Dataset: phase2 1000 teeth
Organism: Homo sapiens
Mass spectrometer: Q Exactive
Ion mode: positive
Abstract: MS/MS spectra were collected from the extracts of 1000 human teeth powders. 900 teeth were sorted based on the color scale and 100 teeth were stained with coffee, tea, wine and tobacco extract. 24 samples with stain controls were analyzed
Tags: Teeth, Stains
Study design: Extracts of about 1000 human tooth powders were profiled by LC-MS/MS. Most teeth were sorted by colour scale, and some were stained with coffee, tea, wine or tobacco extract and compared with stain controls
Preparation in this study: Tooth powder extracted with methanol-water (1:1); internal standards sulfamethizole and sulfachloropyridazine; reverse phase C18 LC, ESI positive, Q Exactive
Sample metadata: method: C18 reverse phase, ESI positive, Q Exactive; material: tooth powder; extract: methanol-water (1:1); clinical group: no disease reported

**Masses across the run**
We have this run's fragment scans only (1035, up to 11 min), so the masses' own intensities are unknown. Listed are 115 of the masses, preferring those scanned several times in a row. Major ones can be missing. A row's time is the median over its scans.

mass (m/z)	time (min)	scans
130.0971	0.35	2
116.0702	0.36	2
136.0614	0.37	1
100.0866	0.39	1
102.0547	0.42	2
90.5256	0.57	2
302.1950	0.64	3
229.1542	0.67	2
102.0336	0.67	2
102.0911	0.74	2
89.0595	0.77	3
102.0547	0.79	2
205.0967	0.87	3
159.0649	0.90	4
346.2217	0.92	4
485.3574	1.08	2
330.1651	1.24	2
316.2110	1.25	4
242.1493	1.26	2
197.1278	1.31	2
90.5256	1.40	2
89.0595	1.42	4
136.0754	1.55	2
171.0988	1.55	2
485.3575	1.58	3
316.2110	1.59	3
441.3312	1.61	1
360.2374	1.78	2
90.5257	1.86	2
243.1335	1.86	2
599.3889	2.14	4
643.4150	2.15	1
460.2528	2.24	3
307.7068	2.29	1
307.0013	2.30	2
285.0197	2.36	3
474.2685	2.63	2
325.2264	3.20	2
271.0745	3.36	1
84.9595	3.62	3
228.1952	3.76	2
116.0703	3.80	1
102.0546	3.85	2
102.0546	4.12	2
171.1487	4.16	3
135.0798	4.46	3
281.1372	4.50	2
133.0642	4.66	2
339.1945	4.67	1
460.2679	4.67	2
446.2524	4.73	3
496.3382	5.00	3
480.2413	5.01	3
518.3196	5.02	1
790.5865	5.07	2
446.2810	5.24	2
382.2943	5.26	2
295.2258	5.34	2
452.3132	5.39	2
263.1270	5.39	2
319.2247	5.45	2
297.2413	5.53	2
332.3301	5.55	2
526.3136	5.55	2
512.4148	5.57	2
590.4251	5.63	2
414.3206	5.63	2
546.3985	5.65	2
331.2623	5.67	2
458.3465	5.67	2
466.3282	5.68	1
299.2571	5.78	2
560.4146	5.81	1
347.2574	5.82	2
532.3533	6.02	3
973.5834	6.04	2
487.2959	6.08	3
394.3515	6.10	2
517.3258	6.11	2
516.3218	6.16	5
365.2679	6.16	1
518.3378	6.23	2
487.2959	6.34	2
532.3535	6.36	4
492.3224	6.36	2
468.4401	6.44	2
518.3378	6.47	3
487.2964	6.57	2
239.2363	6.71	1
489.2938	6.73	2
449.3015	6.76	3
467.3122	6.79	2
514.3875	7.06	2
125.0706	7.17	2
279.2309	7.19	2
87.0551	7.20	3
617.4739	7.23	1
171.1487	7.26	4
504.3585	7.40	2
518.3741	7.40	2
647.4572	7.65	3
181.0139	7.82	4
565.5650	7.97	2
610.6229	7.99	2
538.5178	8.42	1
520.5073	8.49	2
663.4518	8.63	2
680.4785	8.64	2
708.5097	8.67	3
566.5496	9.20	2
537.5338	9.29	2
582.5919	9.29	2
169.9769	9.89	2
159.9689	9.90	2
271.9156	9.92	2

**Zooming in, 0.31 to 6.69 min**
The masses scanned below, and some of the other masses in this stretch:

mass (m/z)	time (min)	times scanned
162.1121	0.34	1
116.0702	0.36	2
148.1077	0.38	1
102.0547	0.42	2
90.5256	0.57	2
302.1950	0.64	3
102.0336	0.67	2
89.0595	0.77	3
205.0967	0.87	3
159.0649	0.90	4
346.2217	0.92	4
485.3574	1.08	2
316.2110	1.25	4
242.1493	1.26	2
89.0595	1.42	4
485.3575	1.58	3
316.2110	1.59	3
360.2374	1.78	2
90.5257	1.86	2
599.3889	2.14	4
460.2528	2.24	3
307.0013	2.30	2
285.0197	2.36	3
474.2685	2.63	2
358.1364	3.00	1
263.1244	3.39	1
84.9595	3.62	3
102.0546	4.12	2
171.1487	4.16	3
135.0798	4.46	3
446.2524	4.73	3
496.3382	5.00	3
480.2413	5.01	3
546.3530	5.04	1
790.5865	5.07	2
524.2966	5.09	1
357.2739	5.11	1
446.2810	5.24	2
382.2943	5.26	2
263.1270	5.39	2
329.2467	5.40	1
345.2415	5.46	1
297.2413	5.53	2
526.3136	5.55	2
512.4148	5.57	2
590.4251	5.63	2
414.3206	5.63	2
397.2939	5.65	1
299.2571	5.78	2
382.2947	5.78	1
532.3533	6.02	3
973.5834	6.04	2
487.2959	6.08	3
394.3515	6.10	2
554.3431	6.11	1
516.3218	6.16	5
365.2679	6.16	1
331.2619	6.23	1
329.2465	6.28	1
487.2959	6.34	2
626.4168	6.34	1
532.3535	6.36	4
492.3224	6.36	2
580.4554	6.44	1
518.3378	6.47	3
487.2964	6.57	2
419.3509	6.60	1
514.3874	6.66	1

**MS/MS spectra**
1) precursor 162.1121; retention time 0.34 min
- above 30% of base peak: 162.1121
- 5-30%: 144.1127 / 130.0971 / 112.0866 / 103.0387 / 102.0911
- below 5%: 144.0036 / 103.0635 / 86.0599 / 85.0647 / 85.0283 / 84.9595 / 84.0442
The ion is C7H16NO3+.

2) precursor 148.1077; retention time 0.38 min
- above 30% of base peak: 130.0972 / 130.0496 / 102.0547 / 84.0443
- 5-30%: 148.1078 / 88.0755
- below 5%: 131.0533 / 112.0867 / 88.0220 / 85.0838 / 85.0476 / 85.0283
The ion is C5H14N3O2+.

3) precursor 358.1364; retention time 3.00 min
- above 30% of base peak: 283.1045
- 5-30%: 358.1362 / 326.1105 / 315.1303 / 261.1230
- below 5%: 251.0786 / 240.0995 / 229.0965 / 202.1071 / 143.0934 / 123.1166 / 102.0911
Precursor loses HNCO to 315.1303, C2H5NO2 to 283.1045. Likely formula C16H21N3O5 ([M+Na]+, ion C16H21N3NaO5+). Another ion of the same compound would help confirm this.

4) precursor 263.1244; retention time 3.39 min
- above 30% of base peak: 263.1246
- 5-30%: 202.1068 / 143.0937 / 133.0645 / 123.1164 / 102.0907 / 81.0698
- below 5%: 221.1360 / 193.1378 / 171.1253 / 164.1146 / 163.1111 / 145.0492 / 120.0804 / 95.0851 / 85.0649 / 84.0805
Fragments with one fitting formula: 123.1164 C9H15+, 120.0804 C8H10N+, 95.0851 C7H11+, 84.0805 C5H10N+, 81.0698 C6H9+. Commonly read as 120.0804 (phenylalanine immonium), 84.0805 (lysine or pipecolate immonium), though other structures fit.

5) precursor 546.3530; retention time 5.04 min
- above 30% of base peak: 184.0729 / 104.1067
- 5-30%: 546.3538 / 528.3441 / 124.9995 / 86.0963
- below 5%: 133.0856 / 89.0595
Fragments are those of a lysophosphatidylcholine. Mass fits LPC 20:3, C28H52NO7P, as [M+H]+.

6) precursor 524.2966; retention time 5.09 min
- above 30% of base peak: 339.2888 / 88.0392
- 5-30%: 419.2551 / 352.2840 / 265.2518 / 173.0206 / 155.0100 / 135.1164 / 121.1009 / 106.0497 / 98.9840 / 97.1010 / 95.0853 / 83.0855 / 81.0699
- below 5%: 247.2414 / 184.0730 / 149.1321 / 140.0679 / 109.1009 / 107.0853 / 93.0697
Tentative: LPS 18:1 (C24H46NO9P, [M+H]+).

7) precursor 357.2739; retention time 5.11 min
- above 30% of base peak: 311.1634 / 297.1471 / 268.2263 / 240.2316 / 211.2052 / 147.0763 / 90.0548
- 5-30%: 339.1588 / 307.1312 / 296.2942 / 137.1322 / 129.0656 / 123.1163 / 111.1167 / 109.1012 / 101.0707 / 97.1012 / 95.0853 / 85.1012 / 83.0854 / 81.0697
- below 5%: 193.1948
Likely formula C19H36N2O4 ([M+H]+, ion C19H37N2O4+). Likely class: Carboxylic acids and derivatives.
Structure candidates for C19H36N2O4 [M+H]+, most likely first: 13% CCCCCCCCCCCCCC(=O)NCC(=O)NC(C)C(=O)O (in silico); 9% CCCCCCCCCCCCCC(=O)NC(C)C(=O)NCC(=O)O (in silico); 78% other

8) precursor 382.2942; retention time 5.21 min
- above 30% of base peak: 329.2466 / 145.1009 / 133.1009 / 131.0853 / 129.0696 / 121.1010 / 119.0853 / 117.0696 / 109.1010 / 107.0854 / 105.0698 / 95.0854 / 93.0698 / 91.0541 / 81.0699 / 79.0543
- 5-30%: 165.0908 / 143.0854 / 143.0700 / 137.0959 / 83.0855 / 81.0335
Likely formula C22H36O4 ([M+NH4]+, ion C22H40NO4+).
Structure candidates for C22H36O4 [M+NH4]+, most likely first: 17% Ciprostene (calcium salt), CCCCCC(O)C=CC1C(O)CC2(C)CC(=CCCCC(=O)O)CC12; 7% Clinprost, CCCCCC(O)C=CC1C(O)CC2C=C(CCCCC(=O)OC)CC21; 76% other

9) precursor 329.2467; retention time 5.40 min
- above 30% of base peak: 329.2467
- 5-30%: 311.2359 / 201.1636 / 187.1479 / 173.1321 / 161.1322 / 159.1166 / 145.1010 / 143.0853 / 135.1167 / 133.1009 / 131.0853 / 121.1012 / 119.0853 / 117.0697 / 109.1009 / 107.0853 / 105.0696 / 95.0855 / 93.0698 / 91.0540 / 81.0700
Precursor loses H2O to 311.2359. Probably FA 22:5;O, C22H34O3, as [M+H-H2O]+.

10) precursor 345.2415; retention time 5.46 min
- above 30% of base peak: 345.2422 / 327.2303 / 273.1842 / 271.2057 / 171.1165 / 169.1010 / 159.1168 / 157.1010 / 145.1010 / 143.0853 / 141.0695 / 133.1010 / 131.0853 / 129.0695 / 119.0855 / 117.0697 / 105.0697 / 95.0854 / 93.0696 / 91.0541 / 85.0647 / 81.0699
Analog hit: FA 20:5;O | [M+H-H2O]+ | delta +44.0262 | +C2H4O. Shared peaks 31, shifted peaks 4. Ion formula C22H33O3+. The scaffold is a hypothesis.

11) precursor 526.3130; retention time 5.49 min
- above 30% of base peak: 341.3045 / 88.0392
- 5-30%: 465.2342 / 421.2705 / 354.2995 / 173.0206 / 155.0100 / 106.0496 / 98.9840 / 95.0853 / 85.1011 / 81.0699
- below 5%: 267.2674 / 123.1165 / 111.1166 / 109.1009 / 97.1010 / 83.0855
[M+H]+ of C24H48NO9P. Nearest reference: LPS 18:0; the fit is partial.

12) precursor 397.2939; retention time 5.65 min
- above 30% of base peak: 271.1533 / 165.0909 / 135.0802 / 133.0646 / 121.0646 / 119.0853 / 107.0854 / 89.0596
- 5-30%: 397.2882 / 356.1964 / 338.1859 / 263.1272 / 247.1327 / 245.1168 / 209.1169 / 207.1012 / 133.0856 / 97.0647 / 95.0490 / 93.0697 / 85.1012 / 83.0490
Likely formula C23H40O5 ([M+H]+, ion C23H41O5+).
Structure candidates for C23H40O5 [M+H]+, most likely first: 43% nonoxynol 4, CCCCCCCCCc1ccc(OCCOCCOCCOCCO)cc1; 6% 2-[2-[2-[2-(2-nonylphenoxy)ethoxy]ethoxy]ethoxy]ethanol, CCCCCCCCCc1ccccc1OCCOCCOCCOCCO; 3% CCCCCCC(C)(C)c1ccc(OCCOCCOCCOCCO)cc1; 48% other

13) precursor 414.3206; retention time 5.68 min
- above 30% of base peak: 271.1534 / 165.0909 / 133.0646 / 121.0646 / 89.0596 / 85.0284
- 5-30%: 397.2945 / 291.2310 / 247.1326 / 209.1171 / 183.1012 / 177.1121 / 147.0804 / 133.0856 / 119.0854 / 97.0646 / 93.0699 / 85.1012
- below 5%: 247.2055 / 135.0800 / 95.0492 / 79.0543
Level 3: CAR 16:1;O | C23H43NO5 | [M+H]+.

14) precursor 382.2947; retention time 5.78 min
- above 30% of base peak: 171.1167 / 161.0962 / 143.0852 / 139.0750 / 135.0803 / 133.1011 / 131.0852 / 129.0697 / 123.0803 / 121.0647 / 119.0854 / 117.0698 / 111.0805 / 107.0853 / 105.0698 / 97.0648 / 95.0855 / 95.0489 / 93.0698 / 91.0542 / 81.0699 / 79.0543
Likely formula C22H36O4 ([M+NH4]+, ion C22H40NO4+).
Structure candidates for C22H36O4 [M+NH4]+, most likely first: 17% Ciprostene (calcium salt), CCCCCC(O)C=CC1C(O)CC2(C)CC(=CCCCC(=O)O)CC12; 7% Clinprost, CCCCCC(O)C=CC1C(O)CC2C=C(CCCCC(=O)OC)CC21; 76% other

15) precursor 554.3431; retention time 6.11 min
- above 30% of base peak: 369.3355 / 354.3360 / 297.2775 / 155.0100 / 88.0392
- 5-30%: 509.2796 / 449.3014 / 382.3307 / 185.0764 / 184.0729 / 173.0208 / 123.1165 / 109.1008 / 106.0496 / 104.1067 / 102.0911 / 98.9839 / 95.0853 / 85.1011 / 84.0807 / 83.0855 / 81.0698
Probably LPS 20:0, C26H52NO9P, as [M+H]+.

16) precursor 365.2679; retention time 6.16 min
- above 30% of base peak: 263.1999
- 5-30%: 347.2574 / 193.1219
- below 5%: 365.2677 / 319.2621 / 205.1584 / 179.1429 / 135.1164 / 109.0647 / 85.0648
The ion is C22H37O4+.

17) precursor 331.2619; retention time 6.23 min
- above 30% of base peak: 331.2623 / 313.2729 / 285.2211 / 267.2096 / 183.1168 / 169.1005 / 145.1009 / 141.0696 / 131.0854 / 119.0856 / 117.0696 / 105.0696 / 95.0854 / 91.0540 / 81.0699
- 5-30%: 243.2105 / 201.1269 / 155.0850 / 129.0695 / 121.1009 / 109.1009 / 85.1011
The ion is C22H35O2+.

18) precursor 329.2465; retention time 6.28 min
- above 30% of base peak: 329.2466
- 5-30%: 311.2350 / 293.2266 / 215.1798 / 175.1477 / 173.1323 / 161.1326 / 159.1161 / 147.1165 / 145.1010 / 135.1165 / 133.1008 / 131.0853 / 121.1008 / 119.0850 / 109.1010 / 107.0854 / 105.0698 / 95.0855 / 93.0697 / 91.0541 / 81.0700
The ion is C22H33O2+. Likely class: Fatty Acyls.

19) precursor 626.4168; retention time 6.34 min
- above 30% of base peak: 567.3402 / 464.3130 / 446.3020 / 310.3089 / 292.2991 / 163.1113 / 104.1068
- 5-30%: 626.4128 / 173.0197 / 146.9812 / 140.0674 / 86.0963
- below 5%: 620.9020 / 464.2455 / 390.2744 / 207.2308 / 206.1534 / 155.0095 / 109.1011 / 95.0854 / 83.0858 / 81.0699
Fragments with one fitting formula: 163.1113 C11H15O+, 104.1068 C5H14NO+, 86.0963 C5H12N+. Commonly read as 104.1068 (choline), though other structures fit.

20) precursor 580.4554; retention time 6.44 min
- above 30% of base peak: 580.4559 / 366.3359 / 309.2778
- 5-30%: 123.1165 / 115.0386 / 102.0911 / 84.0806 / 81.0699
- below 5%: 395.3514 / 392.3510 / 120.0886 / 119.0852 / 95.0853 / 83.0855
Tentative composition C34H62NO6+.

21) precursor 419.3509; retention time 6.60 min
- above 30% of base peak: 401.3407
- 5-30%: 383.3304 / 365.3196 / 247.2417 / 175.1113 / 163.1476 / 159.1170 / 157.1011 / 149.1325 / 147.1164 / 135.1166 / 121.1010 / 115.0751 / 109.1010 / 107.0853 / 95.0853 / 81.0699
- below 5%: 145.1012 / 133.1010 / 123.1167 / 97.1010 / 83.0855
Likely formula C27H46O3 ([M+H]+, ion C27H47O3+).

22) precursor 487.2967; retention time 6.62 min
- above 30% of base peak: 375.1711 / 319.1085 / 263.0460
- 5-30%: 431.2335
The ion is C29H44O4P+.

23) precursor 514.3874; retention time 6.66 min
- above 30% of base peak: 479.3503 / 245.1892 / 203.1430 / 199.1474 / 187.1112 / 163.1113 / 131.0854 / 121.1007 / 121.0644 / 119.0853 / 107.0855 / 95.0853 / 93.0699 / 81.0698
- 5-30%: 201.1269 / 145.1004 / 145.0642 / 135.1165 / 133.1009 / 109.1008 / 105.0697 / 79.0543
The ion is C32H52NO4+.

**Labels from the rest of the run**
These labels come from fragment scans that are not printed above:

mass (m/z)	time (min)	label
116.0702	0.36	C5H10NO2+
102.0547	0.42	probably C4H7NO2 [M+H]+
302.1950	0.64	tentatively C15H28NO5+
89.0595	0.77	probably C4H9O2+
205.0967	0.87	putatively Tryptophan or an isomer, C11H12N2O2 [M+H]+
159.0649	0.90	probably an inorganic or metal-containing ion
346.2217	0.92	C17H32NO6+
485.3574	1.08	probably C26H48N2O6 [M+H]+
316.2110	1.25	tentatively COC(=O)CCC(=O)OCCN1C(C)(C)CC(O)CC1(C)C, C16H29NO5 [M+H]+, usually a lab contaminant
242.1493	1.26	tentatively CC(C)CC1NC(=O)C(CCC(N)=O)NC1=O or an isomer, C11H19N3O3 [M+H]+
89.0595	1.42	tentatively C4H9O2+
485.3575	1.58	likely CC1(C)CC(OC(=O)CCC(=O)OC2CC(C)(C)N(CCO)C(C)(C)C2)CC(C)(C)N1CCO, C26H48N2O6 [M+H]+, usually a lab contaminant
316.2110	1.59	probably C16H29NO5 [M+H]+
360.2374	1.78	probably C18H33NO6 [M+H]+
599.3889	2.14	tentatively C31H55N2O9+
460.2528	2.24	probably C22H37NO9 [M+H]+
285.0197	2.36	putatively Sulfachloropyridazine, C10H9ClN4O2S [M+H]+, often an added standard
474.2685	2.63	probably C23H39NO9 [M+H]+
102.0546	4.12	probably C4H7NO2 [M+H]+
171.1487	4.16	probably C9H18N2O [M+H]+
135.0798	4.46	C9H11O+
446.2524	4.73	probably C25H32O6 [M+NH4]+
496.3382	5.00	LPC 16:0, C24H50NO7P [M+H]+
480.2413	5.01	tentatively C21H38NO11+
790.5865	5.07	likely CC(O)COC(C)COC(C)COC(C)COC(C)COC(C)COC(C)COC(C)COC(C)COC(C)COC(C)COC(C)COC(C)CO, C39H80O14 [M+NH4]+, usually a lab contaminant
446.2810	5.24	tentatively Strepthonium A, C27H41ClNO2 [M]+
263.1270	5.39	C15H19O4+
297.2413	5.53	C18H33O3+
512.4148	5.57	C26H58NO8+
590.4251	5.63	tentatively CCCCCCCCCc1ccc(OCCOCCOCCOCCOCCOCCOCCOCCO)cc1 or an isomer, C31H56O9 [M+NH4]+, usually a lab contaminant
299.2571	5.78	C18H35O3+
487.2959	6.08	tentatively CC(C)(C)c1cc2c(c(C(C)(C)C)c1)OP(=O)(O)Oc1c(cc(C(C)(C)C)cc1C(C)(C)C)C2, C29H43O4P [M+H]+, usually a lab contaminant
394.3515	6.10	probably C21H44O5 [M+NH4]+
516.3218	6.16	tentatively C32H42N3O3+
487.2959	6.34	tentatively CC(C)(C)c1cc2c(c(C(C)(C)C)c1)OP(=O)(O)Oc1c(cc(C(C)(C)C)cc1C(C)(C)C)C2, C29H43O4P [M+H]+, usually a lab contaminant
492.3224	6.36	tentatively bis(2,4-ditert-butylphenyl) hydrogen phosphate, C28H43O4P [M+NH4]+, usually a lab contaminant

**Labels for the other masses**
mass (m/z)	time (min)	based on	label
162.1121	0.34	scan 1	C7H16NO3+
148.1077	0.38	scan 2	C5H14N3O2+
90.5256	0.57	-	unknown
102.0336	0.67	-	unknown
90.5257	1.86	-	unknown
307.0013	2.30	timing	probably [M+Na]+ of the molecule that gives 285.0197 (putatively Sulfachloropyridazine), often an added standard
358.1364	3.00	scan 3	probably C16H21N3O5 [M+Na]+
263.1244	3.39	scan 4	unknown
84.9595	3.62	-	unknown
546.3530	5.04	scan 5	LPC 20:3, C28H52NO7P [M+H]+
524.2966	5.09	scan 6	tentatively LPS 18:1 or an isomer, C24H46NO9P [M+H]+
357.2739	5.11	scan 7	probably C19H36N2O4 [M+H]+
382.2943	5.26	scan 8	probably C22H36O4 [M+NH4]+
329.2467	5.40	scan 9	likely FA 22:5;O, C22H34O3 [M+H-H2O]+
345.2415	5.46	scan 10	C22H33O3+
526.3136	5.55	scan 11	tentatively LPS 18:0 or an isomer, C24H48NO9P [M+H]+
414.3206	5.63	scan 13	CAR 16:1;O, C23H43NO5 [M+H]+, though it lies in a PEG-type series
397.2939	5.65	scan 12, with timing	probably [M+H-NH3]+ of the molecule that gives 414.3206 (CAR 16:1;O), though it lies in a PEG-type series
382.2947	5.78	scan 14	probably C22H36O4 [M+NH4]+
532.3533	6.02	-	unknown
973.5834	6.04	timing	probably [2M+H]+ of the molecule that gives 487.2959 (C29H43O4P), usually a lab contaminant
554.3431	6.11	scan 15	likely LPS 20:0, C26H52NO9P [M+H]+
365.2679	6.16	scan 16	C22H37O4+
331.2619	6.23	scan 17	C22H35O2+
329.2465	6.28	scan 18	C22H33O2+
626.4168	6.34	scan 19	unknown
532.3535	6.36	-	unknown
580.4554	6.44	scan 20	tentatively C34H62NO6+
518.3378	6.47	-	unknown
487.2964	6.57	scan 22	C29H44O4P+
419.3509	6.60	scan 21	probably C27H46O3 [M+H]+
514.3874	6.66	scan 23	C32H52NO4+

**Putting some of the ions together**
- At 2.36 min, 2 masses probably come from one molecule, putatively Sulfachloropyridazine (C10H9ClN4O2S), often an added standard: 285.0197 [M+H]+ and 307.0013 [M+Na]+.
- At 5.63 min, 2 masses probably come from one molecule, CAR 16:1;O (C23H43NO5), though it lies in a PEG-type series: 414.3206 [M+H]+ and 397.2939 [M+H-NH3]+.
- At 6.08 min, 2 masses probably come from one molecule, tentatively CC(C)(C)c1cc2c(c(C(C)(C)C)c1)OP(=O)(O)Oc1c(cc(C(C)(C)C)cc1C(C)(C)C)C2 (C29H43O4P), usually a lab contaminant: 487.2959 [M+H]+ and 973.5834 [2M+H]+.